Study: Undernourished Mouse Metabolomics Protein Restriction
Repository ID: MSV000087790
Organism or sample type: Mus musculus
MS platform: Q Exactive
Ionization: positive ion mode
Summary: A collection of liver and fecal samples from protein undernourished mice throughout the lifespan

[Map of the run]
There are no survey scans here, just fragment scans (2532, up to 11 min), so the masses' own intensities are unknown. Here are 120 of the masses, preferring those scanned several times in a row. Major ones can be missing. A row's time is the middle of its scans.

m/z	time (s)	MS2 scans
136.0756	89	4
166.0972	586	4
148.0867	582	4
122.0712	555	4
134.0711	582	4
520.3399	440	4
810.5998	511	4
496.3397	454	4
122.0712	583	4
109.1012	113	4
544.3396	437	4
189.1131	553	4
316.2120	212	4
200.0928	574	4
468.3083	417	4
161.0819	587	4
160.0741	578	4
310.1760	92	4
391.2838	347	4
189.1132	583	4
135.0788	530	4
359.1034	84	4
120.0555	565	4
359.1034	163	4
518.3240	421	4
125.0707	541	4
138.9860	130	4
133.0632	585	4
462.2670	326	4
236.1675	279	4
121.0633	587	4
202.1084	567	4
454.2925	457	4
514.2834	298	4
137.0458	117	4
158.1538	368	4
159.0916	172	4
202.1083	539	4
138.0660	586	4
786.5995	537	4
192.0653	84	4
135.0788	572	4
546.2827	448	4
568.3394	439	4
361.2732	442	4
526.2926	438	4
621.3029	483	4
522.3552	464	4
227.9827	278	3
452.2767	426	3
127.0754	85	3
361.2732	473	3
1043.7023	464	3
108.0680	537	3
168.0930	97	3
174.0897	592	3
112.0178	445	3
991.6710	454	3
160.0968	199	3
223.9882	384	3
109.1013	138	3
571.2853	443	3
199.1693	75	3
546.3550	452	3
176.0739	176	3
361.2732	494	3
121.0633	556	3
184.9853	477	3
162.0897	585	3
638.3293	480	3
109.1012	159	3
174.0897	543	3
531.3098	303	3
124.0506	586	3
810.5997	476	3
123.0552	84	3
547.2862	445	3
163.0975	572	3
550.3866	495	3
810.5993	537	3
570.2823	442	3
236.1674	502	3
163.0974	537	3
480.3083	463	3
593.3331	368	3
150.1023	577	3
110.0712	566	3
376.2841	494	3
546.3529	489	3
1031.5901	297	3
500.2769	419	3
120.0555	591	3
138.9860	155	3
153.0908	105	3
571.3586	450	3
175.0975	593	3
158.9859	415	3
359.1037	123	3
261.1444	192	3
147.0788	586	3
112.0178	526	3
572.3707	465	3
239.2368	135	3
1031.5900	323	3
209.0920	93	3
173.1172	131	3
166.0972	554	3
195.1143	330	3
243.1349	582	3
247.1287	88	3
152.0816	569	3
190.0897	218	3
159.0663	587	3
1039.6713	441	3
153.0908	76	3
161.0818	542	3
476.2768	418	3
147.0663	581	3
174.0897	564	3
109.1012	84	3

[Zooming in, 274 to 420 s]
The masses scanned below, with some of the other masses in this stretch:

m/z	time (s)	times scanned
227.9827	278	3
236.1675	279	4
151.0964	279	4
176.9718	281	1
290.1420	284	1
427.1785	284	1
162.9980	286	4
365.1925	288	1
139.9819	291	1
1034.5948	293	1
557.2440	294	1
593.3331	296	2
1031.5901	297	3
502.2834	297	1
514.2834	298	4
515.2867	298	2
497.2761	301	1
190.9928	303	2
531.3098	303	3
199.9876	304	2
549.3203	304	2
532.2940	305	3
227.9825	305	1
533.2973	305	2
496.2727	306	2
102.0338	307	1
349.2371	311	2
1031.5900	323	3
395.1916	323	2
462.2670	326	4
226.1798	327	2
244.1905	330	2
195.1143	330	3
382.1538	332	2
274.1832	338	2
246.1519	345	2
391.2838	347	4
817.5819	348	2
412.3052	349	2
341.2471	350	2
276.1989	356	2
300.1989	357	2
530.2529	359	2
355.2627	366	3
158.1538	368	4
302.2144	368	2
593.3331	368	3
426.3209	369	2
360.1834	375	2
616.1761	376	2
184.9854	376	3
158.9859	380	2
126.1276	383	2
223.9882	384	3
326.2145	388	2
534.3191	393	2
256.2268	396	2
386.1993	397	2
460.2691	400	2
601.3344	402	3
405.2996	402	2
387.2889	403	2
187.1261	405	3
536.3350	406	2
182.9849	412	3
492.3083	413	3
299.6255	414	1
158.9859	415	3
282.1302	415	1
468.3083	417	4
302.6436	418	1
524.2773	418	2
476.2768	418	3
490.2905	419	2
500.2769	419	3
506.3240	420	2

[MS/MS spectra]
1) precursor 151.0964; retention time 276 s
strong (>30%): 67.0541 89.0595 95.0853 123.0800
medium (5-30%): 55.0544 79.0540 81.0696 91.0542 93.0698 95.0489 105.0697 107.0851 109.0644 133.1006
[M+H]+ of C6H14O4, probably Triethylene glycol, OCCOCCOCCO.

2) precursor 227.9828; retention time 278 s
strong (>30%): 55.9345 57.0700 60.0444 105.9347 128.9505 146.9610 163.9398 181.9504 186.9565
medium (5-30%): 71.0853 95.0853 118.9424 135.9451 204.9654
Likely inorganic or metal-containing ion. Estimated probability 0.80.

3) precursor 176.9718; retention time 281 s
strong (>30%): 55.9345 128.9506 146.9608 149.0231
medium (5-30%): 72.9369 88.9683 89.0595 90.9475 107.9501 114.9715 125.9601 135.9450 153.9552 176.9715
Likely inorganic or metal-containing ion. Estimated probability 0.80.

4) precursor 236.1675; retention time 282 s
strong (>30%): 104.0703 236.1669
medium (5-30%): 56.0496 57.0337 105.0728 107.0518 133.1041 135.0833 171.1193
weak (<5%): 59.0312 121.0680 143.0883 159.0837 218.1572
Candidate ion formulas, none certain: C11H26NO2S+, score 0.89. Top candidate: [M+H]+ of C11H25NO2S. Under C11H26NO2S+: peaks explained: 171.1193 C10H19S+, 135.0833 C6H15OS+, 133.1041 C7H17S+, 107.0518 C4H11OS+, 104.0703 C4H10NO2+, 57.0337 C3H5O+, 56.0496 C3H6N+.

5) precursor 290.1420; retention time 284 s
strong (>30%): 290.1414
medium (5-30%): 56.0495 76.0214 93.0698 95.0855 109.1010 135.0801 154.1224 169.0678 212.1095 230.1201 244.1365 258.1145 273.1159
Ion C13H24NO4S+, likely [M+H]+ of C13H23NO4S; structure open. Estimated probability 0.84. Likely class: Carboxylic acids and derivatives.
Ranked candidates for C13H23NO4S [M+H]+:
COC(=O)CCCCCCCC1NC(C(=O)O)CS1 (in silico): 0.20
none of these: 0.80
Peak formulas, by exact mass:
m/z 56.0495 C3H6N+
m/z 76.0214 C2H6NS+
m/z 93.0698 C7H9+ (C6H15NO4S lost)
m/z 95.0855 C7H11+ (C6H13NO4S lost)
m/z 109.1010 C8H13+ (C5H11NO4S lost)
m/z 135.0801 C9H11O+
m/z 154.1224 C9H16NO+ (C4H8O3S lost)
m/z 169.0678 C9H13OS+ (C4H11NO3 lost)
m/z 212.1095 C11H18NOS+ (C2H6O3 lost)
m/z 230.1201 C11H20NO2S+ (C2H4O2 lost)
m/z 244.1365 C12H22NO2S+ (CH2O2 lost)
m/z 258.1145 C12H20NO3S+ (CH4O lost)
m/z 290.1414 precursor

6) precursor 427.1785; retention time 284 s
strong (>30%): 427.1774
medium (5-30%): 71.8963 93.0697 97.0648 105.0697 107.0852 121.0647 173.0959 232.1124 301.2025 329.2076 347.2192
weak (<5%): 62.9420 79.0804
Tentative composition C21H31O7S+. Estimated probability 0.63.
Ranked candidates for C21H30O7S [M+H]+:
CC12CCC(=O)C=C1CCC1C2C(O)CC2(C)C(C(=O)COS(=O)(=O)O)CCC12: 0.29
none of these: 0.71
Peak formulas, by exact mass:
m/z 93.0697 C7H9+
m/z 97.0648 C6H9O+
m/z 105.0697 C8H9+
m/z 107.0852 C8H11+
m/z 121.0647 C8H9O+
m/z 173.0959 C12H13O+
m/z 427.1774 precursor

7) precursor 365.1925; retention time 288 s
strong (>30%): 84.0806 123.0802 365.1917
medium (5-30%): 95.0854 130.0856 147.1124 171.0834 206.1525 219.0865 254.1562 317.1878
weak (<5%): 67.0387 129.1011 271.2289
Ion C16H33N2O3S2+, likely [M+H]+ of C16H32N2O3S2; structure open. Estimated probability 0.76. Likely class: Carboxylic acids and derivatives.
Ranked candidates for C16H32N2O3S2 [M+H]+:
CSCCC(CCCCC(=O)NCCCCC(N)C(=O)O)SC (in silico): 0.18
none of these: 0.82
Peak formulas, by exact mass:
m/z 84.0806 C5H10N+
m/z 95.0854 C7H11+
m/z 123.0802 C8H11O+
m/z 129.1011 C6H13N2O+
m/z 130.0856 C6H12NO2+
m/z 147.1124 C6H15N2O2+
m/z 171.0834 C9H15OS+ (C7H18N2O2S lost)
m/z 206.1525 C13H20NO+
m/z 219.0865 C10H19OS2+ (C6H14N2O2 lost)
m/z 254.1562 C14H24NOS+
m/z 317.1878 C15H29N2O3S+ (CH4S lost)
m/z 365.1917 precursor

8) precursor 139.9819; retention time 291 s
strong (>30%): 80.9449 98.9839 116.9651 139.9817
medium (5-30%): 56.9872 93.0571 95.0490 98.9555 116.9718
Likely inorganic or metal-containing ion. Estimated probability 0.80.

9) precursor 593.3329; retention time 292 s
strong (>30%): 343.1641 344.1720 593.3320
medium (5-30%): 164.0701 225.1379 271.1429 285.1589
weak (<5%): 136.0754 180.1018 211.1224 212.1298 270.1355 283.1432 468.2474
Ion C33H45N4O6+, likely [M+H]+ of C33H44N4O6; structure open. Estimated probability 0.74. Likely class: Tetrapyrroles and derivatives.
Ranked candidates for C33H44N4O6 [M+H]+:
CCC1=C(C)C(CC2=NC(=Cc3[nH]c(CC4NC(=O)C(C)C4CC)c(C)c3CCC(=O)O)C(CCC(=O)O)=C2C)NC1=O (in silico): 0.17
none of these: 0.83
Peak formulas, by exact mass:
m/z 136.0754 C8H10NO+
m/z 164.0701 C9H10NO2+
m/z 180.1018 C10H14NO2+
m/z 211.1224 C14H15N2+
m/z 225.1379 C15H17N2+
m/z 271.1429 C16H19N2O2+
m/z 283.1432 C17H19N2O2+
m/z 285.1589 C17H21N2O2+
m/z 343.1641 C19H23N2O4+
m/z 344.1720 C19H24N2O4+•
m/z 468.2474 C26H34N3O5+ (C7H11NO lost)
m/z 593.3320 precursor

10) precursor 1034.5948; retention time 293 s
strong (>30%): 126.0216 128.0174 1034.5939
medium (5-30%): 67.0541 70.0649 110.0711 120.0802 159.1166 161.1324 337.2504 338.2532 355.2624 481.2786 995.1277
Ion C46H92N5O16S2+, likely [2M+NH4]+ of C23H44N2O8S; structure open. Estimated probability 0.84. Likely class: Fatty Acyls. This ion alone may not settle the call.
Peak formulas, by exact mass:
m/z 67.0541 C5H7+
m/z 70.0649 C4H8N+
m/z 110.0711 C5H8N3+
m/z 120.0802 C8H10N+
m/z 126.0216 C2H8NO3S+
m/z 159.1166 C12H15+
m/z 161.1324 C12H17+
m/z 355.2624 C24H35O2+
m/z 1034.5939 precursor

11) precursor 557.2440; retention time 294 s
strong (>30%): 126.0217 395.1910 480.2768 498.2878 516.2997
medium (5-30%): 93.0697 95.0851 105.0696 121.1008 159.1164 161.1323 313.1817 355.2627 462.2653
Mass differences fit C6H10O5 to 395.1910. Small ions: 161.1323 C12H17+, 159.1164 C12H15+, 121.1008 C9H13+, 105.0696 C8H9+, 95.0851 C7H11+, 93.0697 C7H9+.

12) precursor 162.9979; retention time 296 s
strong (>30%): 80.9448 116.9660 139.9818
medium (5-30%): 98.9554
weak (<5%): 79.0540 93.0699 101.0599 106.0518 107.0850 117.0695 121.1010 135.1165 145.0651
Likely inorganic or metal-containing ion. Estimated probability 0.80.

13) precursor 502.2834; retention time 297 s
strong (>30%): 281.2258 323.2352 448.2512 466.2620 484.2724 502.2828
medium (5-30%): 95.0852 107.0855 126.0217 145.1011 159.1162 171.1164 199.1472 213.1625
[M+H]+ of C25H43NO7S; probably CC(CC(=O)NCCS(=O)(=O)O)C1CCC2C3C(O)CC4CC(O)CCC4(C)C3CC(O)C12C or a near isomer. Estimated probability 0.88. Likely class: Steroids and steroid derivatives.
Ranked candidates for C25H43NO7S [M+H]+:
CC(CC(=O)NCCS(=O)(=O)O)C1CCC2C3C(O)CC4CC(O)CCC4(C)C3CC(O)C12C: 0.18
CC12CCC(O)CC1CC(O)C1C2CC(O)C2(C)C(CCCC(=O)NCCS(=O)(=O)O)CCC12: 0.05
none of these: 0.77
Peak formulas, by exact mass:
m/z 95.0852 C7H11+
m/z 107.0855 C8H11+
m/z 126.0217 C2H8NO3S+
m/z 145.1011 C11H13+
m/z 159.1162 C12H15+
m/z 171.1164 C13H15+
m/z 199.1472 C15H19+
m/z 213.1625 C16H21+
m/z 323.2352 C23H31O+
m/z 448.2512 C25H38NO4S+ (3 H2O lost)
m/z 466.2620 C25H40NO5S+ (2 H2O lost)
m/z 484.2724 C25H42NO6S+ (H2O lost)
m/z 502.2828 precursor

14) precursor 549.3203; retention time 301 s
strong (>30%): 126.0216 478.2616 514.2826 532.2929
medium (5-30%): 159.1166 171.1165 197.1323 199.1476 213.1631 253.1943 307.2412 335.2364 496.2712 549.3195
[M+NH4]+ of C26H45NO8S; a weak lead is CC(CC(O)C(=O)NCCS(=O)(=O)O)C1CCC2C3C(O)CC4CC(O)CCC4(C)C3CC(O)C12C or something close to it. Estimated probability 0.51. Likely class: Steroids and steroid derivatives.
Ranked candidates for C26H45NO8S [M+NH4]+:
CC(CC(O)C(=O)NCCS(=O)(=O)O)C1CCC2C3C(O)CC4CC(O)CCC4(C)C3CC(O)C12C: 0.25
CC(CC(O)C(=O)NCCS(=O)(=O)O)C1CC(O)C2C3C(O)CC4CC(O)CCC4(C)C3CCC12C: 0.07
none of these: 0.68
Peak formulas, by exact mass:
m/z 126.0216 C2H8NO3S+
m/z 159.1166 C12H15+
m/z 171.1165 C13H15+
m/z 197.1323 C15H17+
m/z 199.1476 C15H19+
m/z 213.1631 C16H21+
m/z 253.1943 C19H25+
m/z 478.2616 C26H40NO5S+
m/z 496.2712 C26H42NO6S+ (2 H2O + NH3 lost)
m/z 514.2826 C26H44NO7S+ (H2O + NH3 lost)
m/z 532.2929 C26H46NO8S+ (NH3 lost)
m/z 549.3195 precursor

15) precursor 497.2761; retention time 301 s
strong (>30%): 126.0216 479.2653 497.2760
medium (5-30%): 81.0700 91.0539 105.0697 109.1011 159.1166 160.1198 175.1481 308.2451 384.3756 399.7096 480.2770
Tentative composition C26H42NO6S+. The selected precursor is its M+1 isotope peak.

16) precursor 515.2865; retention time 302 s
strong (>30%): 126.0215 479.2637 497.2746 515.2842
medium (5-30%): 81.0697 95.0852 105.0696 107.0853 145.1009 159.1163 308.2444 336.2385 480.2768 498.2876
The ion is C26H44NO7S+. The selected precursor is its M+1 isotope peak.

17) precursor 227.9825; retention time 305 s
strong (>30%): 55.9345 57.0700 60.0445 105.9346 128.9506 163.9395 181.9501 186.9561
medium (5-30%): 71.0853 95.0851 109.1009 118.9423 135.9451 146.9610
Likely inorganic or metal-containing ion. Estimated probability 0.80.

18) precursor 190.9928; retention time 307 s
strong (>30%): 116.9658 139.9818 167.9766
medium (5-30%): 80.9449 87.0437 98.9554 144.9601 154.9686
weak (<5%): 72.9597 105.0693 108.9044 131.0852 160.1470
Likely inorganic or metal-containing ion. Estimated probability 0.80.

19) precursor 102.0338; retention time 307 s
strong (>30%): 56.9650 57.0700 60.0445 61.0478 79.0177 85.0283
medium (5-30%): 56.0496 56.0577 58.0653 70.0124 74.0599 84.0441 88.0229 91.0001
Tentative composition C7H4N+. This ion alone may not settle the call. Some main peaks are unassigned, so the spectrum may be mixed.

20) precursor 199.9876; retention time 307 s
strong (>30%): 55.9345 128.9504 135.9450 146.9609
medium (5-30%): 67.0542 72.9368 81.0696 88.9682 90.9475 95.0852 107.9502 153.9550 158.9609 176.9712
Likely inorganic or metal-containing ion. Estimated probability 0.80.

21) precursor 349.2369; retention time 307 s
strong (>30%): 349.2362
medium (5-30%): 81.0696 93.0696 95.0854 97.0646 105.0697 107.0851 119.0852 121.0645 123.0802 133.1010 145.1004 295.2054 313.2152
Tentatively 20beta-dihydrocorticosterone, CC12CCC(=O)C=C1CCC1C2C(O)CC2(C)C(C(O)CO)CCC12 (C21H32O4, [M+H]+). Estimated probability 0.52. Likely class: Steroids and steroid derivatives.
Ranked candidates for C21H32O4 [M+H]+:
20beta-dihydrocorticosterone, CC12CCC(=O)C=C1CCC1C2C(O)CC2(C)C(C(O)CO)CCC12: 0.52
CC12CCC3C(CCC4=CC(=O)CC(O)C43C)C1CCC2C(O)CO: 0.05
none of these: 0.43
Peak formulas, by exact mass:
m/z 81.0696 C6H9+
m/z 93.0696 C7H9+
m/z 95.0854 C7H11+
m/z 97.0646 C6H9O+
m/z 105.0697 C8H9+
m/z 107.0851 C8H11+
m/z 119.0852 C9H11+
m/z 121.0645 C8H9O+
m/z 123.0802 C8H11O+
m/z 133.1010 C10H13+
m/z 145.1004 C11H13+
m/z 295.2054 C21H27O+ (3 H2O lost)
m/z 313.2152 C21H29O2+ (2 H2O lost)
m/z 349.2362 precursor

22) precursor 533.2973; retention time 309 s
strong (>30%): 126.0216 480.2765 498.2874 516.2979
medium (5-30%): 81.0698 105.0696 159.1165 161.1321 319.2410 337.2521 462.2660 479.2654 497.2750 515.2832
Tentative composition C26H46NO8S+. The selected precursor is its M+1 isotope peak.

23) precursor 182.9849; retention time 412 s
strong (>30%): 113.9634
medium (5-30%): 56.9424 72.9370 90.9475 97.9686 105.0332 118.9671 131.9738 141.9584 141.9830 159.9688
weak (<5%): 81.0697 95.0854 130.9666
Likely inorganic or metal-containing ion. Estimated probability 0.80.

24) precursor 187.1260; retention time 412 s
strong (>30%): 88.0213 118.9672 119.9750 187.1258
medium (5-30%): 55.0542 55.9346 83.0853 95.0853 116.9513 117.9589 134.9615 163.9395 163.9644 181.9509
Tentatively 3-cyclohexyl-1,1-dimethylthiourea, CN(C)C(=S)NC1CCCCC1 (C9H18N2S, [M+H]+). Some main peaks are unassigned, so the spectrum may be mixed.

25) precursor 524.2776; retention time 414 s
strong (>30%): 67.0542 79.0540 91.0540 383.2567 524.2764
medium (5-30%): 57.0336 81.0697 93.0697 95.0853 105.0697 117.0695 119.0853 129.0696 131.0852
Candidate ion formulas, none certain: C27H43NO7P+, score 0.66; C34H38NO4+, score 0.25. Top candidate: [M+H]+ of C27H42NO7P. Under C27H43NO7P+: fragments: 383.2567 C25H35O3+, 131.0852 C10H11+, 129.0696 C10H9+, 119.0853 C9H11+, 117.0695 C9H9+, 105.0697 C8H9+, 95.0853 C7H11+, 93.0697 C7H9+, 91.0540 C7H7+, 81.0697 C6H9+, 79.0540 C6H7+, 67.0542 C5H7+, 57.0336 C3H5O+. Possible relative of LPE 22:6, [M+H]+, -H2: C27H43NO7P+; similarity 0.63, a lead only.

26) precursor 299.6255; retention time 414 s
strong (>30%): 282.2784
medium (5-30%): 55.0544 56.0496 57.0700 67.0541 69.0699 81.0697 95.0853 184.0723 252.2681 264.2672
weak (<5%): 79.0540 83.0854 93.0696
Small ions: 95.0853 C7H11+, 81.0697 C6H9+, 69.0699 C5H9+, 67.0541 C5H7+, 57.0700 C4H9+, 56.0496 C3H6N+, 55.0544 C4H7+.

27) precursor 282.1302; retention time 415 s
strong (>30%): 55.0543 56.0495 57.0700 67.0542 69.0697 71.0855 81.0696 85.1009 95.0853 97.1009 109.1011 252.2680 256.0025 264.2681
Small ions: 109.1011 C8H13+, 97.1009 C7H13+, 95.0853 C7H11+, 85.1009 C6H13+, 81.0696 C6H9+, 71.0855 C5H11+, 69.0697 C5H9+, 67.0542 C5H7+, 57.0700 C4H9+, 56.0495 C3H6N+, 55.0543 C4H7+.

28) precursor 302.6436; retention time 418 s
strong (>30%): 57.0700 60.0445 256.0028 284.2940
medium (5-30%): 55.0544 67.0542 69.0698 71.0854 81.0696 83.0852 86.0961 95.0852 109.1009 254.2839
Small ions: 95.0852 C7H11+, 86.0961 C5H12N+, 83.0852 C6H11+, 81.0696 C6H9+, 71.0854 C5H11+, 69.0698 C5H9+, 67.0542 C5H7+, 60.0445 C2H6NO+, 57.0700 C4H9+, 55.0544 C4H7+.

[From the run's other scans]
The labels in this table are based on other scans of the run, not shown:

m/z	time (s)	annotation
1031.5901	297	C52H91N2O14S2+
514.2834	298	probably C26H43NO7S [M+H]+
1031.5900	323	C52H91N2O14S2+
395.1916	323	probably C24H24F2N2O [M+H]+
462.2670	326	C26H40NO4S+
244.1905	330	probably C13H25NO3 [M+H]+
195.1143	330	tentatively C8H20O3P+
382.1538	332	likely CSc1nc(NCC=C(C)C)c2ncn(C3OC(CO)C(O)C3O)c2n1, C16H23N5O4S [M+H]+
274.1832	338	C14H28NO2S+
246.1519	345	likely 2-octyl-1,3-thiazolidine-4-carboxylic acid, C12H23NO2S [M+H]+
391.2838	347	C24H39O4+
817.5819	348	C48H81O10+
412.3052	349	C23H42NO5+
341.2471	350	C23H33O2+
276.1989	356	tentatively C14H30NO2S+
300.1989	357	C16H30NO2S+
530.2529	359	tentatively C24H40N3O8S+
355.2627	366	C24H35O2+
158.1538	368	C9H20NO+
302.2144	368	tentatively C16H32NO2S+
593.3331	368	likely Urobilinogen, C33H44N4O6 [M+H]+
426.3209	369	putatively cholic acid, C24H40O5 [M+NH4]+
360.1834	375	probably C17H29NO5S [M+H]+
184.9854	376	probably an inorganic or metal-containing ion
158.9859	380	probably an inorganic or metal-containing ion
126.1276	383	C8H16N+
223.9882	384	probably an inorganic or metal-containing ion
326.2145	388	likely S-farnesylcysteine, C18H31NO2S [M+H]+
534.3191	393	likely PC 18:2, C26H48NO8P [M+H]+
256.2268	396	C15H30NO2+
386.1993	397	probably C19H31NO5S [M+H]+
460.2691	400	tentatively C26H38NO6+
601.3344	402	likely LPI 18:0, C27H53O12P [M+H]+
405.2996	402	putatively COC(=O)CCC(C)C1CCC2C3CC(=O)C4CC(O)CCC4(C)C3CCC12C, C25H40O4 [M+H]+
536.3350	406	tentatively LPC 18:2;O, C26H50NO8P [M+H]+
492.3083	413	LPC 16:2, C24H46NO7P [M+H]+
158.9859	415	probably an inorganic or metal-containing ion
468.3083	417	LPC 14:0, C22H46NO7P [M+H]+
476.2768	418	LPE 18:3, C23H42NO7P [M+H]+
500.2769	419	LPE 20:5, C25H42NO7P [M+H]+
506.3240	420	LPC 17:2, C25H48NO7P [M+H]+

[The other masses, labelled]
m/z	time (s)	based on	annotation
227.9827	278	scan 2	probably an inorganic or metal-containing ion
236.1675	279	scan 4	unlabelled
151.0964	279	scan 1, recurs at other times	likely Triethylene glycol, C6H14O4 [M+H]+, usually a lab contaminant (perhaps background, or a peak's tail)
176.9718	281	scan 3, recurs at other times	probably an inorganic or metal-containing ion (perhaps background, or a peak's tail)
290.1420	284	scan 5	probably C13H23NO4S [M+H]+
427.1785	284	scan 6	tentatively C21H31O7S+
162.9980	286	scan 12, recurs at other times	probably an inorganic or metal-containing ion (perhaps background, or a peak's tail)
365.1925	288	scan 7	probably C16H32N2O3S2 [M+H]+
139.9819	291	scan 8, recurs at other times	probably an inorganic or metal-containing ion (perhaps background, or a peak's tail)
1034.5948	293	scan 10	probably C23H44N2O8S [2M+NH4]+
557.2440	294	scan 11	unlabelled
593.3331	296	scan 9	probably C33H44N4O6 [M+H]+
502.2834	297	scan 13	likely CC(CC(=O)NCCS(=O)(=O)O)C1CCC2C3C(O)CC4CC(O)CCC4(C)C3CC(O)C12C or an isomer, C25H43NO7S [M+H]+
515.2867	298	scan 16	perhaps an isotope peak of C26H44NO7S+
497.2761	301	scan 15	perhaps an isotope peak of C26H42NO6S+
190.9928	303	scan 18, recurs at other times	probably an inorganic or metal-containing ion (perhaps background, or a peak's tail)
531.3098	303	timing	probably [M+NH4]+ of the molecule that gives 514.2834 (C26H43NO7S)
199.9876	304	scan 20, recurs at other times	probably an inorganic or metal-containing ion (perhaps background, or a peak's tail)
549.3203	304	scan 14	tentatively CC(CC(O)C(=O)NCCS(=O)(=O)O)C1CCC2C3C(O)CC4CC(O)CCC4(C)C3CC(O)C12C or an isomer, C26H45NO8S [M+NH4]+
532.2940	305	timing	probably [M+H]+ of the molecule that gives 549.3203 (C26H45NO8S)
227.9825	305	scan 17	probably an inorganic or metal-containing ion
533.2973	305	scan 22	perhaps an isotope peak of C26H46NO8S+
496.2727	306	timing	probably [M+H-2H2O]+ of the molecule that gives 549.3203 (C26H45NO8S)
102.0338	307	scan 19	tentatively C7H4N+ (the spectrum may be mixed)
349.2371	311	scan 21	tentatively 20beta-dihydrocorticosterone, C21H32O4 [M+H]+
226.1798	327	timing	probably [M+H-H2O]+ of the molecule that gives 244.1905 (C13H25NO3)
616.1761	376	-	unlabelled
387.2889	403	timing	probably [M+H-H2O]+ of the molecule that gives 405.2996 (C25H40O4)
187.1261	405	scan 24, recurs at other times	tentatively 3-cyclohexyl-1,1-dimethylthiourea, C9H18N2S [M+H]+ (the spectrum may be mixed) (perhaps background, or a peak's tail)
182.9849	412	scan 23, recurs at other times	probably an inorganic or metal-containing ion (perhaps background, or a peak's tail)
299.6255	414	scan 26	unlabelled
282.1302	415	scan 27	unlabelled
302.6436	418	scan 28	unlabelled
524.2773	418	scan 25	unlabelled
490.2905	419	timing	probably [M+Na]+ of the molecule that gives 468.3083 (LPC 14:0)

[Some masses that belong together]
- At 298 s, 2 masses probably come from one molecule, C26H43NO7S: 514.2834 [M+H]+ and 531.3098 [M+NH4]+.
- At 304 s, 3 masses probably come from one molecule, tentatively CC(CC(O)C(=O)NCCS(=O)(=O)O)C1CCC2C3C(O)CC4CC(O)CCC4(C)C3CC(O)C12C or an isomer (C26H45NO8S): 549.3203 [M+NH4]+, 532.2940 [M+H]+ and 496.2727 [M+H-2H2O]+.
- At 330 s, 2 masses probably come from one molecule, C13H25NO3: 244.1905 [M+H]+ and 226.1798 [M+H-H2O]+.
- At 402 s, 2 masses probably come from one molecule, putatively COC(=O)CCC(C)C1CCC2C3CC(=O)C4CC(O)CCC4(C)C3CCC12C (C25H40O4): 405.2996 [M+H]+ and 387.2889 [M+H-H2O]+.
- At 417 s, 2 masses probably come from one molecule, LPC 14:0 (C22H46NO7P): 468.3083 [M+H]+ and 490.2905 [M+Na]+.